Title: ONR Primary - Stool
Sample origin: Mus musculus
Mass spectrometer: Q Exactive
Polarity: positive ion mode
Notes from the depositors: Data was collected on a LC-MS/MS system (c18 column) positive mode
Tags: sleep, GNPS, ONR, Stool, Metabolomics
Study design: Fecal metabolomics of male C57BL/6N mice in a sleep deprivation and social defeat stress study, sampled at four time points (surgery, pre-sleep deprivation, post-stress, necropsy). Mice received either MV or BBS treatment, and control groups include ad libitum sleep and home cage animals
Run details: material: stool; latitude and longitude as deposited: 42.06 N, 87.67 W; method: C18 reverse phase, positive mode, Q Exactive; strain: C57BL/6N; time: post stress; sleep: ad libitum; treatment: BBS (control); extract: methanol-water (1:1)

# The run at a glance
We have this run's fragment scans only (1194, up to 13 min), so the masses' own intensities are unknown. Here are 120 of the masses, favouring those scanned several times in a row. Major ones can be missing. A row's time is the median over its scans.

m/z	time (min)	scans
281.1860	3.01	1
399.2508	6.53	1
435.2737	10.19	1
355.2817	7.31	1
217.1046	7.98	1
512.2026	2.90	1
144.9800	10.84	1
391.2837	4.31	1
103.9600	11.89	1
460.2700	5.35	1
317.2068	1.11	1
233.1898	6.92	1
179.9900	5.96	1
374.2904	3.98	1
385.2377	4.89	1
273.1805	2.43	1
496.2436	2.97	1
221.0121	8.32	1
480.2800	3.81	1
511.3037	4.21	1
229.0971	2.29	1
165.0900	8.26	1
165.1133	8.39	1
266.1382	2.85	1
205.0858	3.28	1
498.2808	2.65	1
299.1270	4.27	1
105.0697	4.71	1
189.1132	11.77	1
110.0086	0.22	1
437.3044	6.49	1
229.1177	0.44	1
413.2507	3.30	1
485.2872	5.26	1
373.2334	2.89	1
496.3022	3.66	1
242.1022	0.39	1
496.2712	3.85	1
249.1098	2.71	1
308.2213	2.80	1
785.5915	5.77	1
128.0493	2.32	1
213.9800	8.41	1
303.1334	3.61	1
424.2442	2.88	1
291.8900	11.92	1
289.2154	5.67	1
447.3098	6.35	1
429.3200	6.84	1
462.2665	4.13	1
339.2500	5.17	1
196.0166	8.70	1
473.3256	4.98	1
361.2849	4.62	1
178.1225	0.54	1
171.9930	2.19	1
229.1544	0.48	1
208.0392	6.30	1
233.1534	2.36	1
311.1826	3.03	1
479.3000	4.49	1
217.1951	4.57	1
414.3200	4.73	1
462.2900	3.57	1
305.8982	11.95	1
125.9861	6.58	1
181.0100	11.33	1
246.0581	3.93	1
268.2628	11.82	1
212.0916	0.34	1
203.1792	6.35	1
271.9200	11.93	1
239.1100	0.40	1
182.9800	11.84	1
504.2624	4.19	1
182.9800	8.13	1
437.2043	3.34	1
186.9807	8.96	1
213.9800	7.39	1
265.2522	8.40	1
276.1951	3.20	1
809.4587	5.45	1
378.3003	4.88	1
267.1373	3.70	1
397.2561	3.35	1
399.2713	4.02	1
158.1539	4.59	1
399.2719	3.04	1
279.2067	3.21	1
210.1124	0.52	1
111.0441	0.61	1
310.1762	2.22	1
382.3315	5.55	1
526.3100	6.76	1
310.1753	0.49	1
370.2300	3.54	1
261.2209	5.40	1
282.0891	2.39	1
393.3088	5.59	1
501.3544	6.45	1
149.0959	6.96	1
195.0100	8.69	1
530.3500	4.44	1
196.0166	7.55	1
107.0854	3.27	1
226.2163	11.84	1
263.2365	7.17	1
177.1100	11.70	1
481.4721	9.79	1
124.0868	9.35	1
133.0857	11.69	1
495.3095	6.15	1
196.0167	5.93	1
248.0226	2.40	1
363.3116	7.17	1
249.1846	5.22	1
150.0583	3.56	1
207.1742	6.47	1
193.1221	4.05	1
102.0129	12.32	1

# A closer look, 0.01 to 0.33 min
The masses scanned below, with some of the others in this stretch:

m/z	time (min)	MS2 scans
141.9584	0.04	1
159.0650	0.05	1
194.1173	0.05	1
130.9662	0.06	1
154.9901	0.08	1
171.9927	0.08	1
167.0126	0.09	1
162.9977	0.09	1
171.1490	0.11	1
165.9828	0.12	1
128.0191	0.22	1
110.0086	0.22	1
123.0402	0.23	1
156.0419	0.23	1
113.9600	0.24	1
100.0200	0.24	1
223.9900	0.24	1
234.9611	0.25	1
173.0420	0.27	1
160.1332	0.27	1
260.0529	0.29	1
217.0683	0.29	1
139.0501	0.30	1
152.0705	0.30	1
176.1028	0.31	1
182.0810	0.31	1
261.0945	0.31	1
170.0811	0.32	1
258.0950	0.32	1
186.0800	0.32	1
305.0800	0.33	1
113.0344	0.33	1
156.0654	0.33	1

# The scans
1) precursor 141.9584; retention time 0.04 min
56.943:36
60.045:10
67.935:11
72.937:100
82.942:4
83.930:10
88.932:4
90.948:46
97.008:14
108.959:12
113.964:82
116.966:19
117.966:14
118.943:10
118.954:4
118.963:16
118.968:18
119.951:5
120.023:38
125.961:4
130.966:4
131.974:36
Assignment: Likely inorganic or metal-containing ion. Confidence 0.80.

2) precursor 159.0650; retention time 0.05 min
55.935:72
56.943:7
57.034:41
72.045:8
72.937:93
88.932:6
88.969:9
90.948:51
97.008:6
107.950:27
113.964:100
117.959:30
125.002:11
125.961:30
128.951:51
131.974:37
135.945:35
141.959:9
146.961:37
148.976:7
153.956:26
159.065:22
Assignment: Likely inorganic or metal-containing ion. A better scan would help confirm this. Confidence 0.78.

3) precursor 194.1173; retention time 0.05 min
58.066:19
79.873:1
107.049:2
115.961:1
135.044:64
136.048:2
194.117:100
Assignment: Tentatively (4-carboxyphenyl)methyl-trimethylazanium, C[N+](C)(C)Cc1ccc(C(=O)O)cc1 or a related isomer (C11H16NO2, [M]+). Confidence 0.52.
Peak assignments:
58.066 C3H8N+
135.044 C8H7O2+ (C3H9N lost)
194.117 precursor
Ranked candidates for C11H16NO2 [M]+:
0.35 (4-carboxyphenyl)methyl-trimethylazanium, C[N+](C)(C)Cc1ccc(C(=O)O)cc1
0.06 (3-carboxyphenyl)methyl-trimethylazanium, C[N+](C)(C)Cc1cccc(C(=O)O)c1
0.59 not listed

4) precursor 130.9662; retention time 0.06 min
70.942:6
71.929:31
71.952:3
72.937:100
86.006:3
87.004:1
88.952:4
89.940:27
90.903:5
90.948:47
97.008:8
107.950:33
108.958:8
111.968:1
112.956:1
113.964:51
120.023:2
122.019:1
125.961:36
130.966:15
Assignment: Likely inorganic or metal-containing ion. Confidence 0.80.

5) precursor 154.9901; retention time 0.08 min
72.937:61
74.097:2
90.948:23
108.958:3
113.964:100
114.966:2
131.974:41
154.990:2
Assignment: Likely inorganic or metal-containing ion. Confidence 0.80.

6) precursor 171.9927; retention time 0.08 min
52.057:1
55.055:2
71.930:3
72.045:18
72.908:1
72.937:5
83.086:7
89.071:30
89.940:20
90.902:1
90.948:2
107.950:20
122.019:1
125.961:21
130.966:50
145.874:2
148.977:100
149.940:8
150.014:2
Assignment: Likely inorganic or metal-containing ion. Confidence 0.80.

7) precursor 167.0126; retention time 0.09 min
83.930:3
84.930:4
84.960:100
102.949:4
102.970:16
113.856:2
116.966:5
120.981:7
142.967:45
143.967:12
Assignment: Likely inorganic or metal-containing ion. A better scan would help confirm this. Confidence 0.78.

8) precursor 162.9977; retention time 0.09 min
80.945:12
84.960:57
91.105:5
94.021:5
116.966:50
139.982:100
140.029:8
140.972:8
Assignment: Likely inorganic or metal-containing ion. Confidence 0.80.

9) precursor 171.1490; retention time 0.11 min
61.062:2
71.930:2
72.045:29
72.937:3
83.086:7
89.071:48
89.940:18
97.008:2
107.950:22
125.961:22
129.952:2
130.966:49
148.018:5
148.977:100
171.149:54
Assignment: Tentative composition C9H19N2O+. Much of the strong signal is not assigned to this ion.

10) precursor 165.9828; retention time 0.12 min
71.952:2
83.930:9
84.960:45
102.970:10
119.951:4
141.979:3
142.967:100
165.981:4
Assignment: Likely inorganic or metal-containing ion. Confidence 0.80.

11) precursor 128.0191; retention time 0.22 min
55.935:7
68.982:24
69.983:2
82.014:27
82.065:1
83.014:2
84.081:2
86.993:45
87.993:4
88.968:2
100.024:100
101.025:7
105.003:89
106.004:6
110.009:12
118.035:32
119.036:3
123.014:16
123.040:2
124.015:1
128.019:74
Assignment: Probably not a sample metabolite as such: magnesium adduct ion, MgC3H6NO3+. Confidence 0.73.

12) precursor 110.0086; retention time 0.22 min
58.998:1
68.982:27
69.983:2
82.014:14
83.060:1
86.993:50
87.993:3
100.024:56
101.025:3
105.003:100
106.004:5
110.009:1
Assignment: Probably not a sample metabolite as such: magnesium adduct ion, MgC3H4NO2+. Confidence 0.96.

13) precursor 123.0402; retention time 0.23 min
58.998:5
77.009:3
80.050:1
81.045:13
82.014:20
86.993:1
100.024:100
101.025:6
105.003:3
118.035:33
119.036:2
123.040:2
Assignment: Probably not a sample metabolite as such: magnesium adduct ion, MgC4H7N2O+. Confidence 0.89.

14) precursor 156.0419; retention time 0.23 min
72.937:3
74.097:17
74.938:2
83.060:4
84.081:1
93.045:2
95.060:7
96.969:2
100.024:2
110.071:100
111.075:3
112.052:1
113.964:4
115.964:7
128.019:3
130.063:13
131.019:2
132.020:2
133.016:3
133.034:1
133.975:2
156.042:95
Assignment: Likely inorganic or metal-containing ion. A better scan would help confirm this. Confidence 0.78.

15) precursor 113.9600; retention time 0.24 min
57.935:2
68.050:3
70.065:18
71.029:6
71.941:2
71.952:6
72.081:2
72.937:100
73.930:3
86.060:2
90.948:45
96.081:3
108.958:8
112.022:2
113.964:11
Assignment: Likely inorganic or metal-containing ion. Confidence 0.80.

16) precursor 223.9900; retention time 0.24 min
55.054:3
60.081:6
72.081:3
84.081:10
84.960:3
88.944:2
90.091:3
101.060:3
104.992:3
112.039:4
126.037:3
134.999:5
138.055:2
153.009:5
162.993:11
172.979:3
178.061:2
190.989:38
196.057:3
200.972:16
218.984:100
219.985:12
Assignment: Likely metal adduct ion. Confidence 0.58.

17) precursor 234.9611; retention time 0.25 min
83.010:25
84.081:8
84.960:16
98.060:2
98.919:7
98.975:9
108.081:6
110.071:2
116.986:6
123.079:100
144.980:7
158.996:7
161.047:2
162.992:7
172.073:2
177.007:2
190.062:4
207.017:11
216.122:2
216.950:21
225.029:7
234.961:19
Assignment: Likely inorganic or metal-containing ion. A better scan would help confirm this. Confidence 0.78.

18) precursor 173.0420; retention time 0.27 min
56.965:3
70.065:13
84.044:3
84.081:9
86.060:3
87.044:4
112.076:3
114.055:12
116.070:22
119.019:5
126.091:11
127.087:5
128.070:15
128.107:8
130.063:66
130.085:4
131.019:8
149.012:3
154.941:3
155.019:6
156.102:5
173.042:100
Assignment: Low-mass fragments fit 87.044 C4H7O2+.

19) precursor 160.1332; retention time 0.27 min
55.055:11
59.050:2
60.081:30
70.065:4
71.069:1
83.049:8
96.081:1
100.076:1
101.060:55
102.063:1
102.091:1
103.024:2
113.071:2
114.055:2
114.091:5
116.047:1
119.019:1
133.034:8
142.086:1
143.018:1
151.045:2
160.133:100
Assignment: Ion formula C8H18NO2+; adduct and structure open. Confidence 1.00.
Peak assignments:
55.055 C4H7+
60.081 C3H10N+
70.065 C4H8N+ (C4H10O2 lost)
83.049 C5H7O+
101.060 C5H9O2+ (C3H9N lost)
114.091 C6H12NO+ (C2H6O lost)
160.133 precursor

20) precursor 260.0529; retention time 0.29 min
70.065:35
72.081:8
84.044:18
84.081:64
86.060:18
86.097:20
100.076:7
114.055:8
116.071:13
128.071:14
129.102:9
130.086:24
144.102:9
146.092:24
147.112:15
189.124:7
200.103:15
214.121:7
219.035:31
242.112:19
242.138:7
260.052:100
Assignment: Tentative composition C8H15KNO6+. This ion alone may not settle the call. Confidence 0.59.
Peak assignments:
70.065 C4H8N+
72.081 C4H10N+
84.044 C4H6NO+
84.081 C5H10N+
86.060 C4H8NO+
86.097 C5H12N+
100.076 C5H10NO+
114.055 C5H8NO2+
116.071 C5H10NO2+
128.071 C6H10NO2+
130.086 C6H12NO2+
260.052 precursor

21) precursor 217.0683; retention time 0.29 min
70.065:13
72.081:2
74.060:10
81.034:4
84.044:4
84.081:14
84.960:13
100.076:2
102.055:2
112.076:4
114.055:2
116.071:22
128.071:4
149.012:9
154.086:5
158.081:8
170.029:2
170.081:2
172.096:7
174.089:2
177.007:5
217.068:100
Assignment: Low-mass fragments fit 114.055 C5H8NO2+, 112.076 C6H10NO+, 84.044 C4H6NO+, 81.034 C5H5O+, 74.060 C3H8NO+, 70.065 C4H8N+. Possible markers: 84.044 (glutamate or glutamine fragment), 70.065 (proline immonium).

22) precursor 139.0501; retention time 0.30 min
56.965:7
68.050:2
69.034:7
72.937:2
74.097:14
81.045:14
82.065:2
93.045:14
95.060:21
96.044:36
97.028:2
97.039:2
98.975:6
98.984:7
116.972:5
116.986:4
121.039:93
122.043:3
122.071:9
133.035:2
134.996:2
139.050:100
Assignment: [M+H]+ of C6H6N2O2; best candidate, uncertain: Urocanic acid, O=C(O)C=Cc1cnc[nH]1. Confidence 0.67.
Peak assignments:
69.034 C4H5O+ (C2H2N2O lost)
81.045 C4H5N2+ (C2H2O2 lost)
93.045 C5H5N2+ (CH2O2 lost)
95.060 C5H7N2+ (CO2 lost)
96.044 C5H6NO+ (HNCO lost)
121.039 C6H5N2O+ (H2O lost)
139.050 precursor
Ranked candidates for C6H6N2O2 [M+H]+:
0.67 Urocanic acid, O=C(O)C=Cc1cnc[nH]1
0.33 not listed

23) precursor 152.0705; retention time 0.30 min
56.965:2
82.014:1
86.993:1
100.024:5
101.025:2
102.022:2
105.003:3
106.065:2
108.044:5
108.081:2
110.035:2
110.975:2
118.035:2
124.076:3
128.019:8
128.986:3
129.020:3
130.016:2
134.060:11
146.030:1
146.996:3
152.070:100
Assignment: Ion formula C8H10NO2+; adduct and structure open. May be an in-source fragment.

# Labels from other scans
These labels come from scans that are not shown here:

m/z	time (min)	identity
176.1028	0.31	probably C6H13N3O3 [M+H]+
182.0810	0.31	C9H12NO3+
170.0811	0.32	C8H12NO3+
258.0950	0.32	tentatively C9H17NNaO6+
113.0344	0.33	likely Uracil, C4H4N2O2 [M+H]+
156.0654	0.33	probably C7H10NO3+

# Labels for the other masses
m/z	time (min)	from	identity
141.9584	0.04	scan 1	probably an inorganic or metal-containing ion
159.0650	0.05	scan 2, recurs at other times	probably an inorganic or metal-containing ion (perhaps background, or a peak's tail)
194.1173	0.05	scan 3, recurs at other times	tentatively (4-carboxyphenyl)methyl-trimethylazanium or an isomer, C11H16NO2 [M]+, usually a lab contaminant (perhaps background, or a peak's tail)
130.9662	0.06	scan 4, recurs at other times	probably an inorganic or metal-containing ion (perhaps background, or a peak's tail)
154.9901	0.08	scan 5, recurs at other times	probably an inorganic or metal-containing ion (perhaps background, or a peak's tail)
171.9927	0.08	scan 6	probably an inorganic or metal-containing ion
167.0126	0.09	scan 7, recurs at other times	probably an inorganic or metal-containing ion (perhaps background, or a peak's tail)
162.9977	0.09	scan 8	probably an inorganic or metal-containing ion
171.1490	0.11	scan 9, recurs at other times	tentatively C9H19N2O+ (the spectrum may be mixed) (perhaps background, or a peak's tail)
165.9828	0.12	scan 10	probably an inorganic or metal-containing ion
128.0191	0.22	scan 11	probably a magnesium adduct ion
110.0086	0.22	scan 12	probably a magnesium adduct ion
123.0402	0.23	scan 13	probably a magnesium adduct ion
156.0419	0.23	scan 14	probably an inorganic or metal-containing ion
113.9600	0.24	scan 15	probably an inorganic or metal-containing ion
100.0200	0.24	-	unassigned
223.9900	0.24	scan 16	probably a metal adduct ion
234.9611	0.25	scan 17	probably an inorganic or metal-containing ion
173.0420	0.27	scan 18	unassigned
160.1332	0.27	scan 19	C8H18NO2+
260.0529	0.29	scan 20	tentatively C8H15KNO6+
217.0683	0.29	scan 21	unassigned
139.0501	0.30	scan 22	tentatively Urocanic acid, C6H6N2O2 [M+H]+
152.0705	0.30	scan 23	probably C8H10NO2+
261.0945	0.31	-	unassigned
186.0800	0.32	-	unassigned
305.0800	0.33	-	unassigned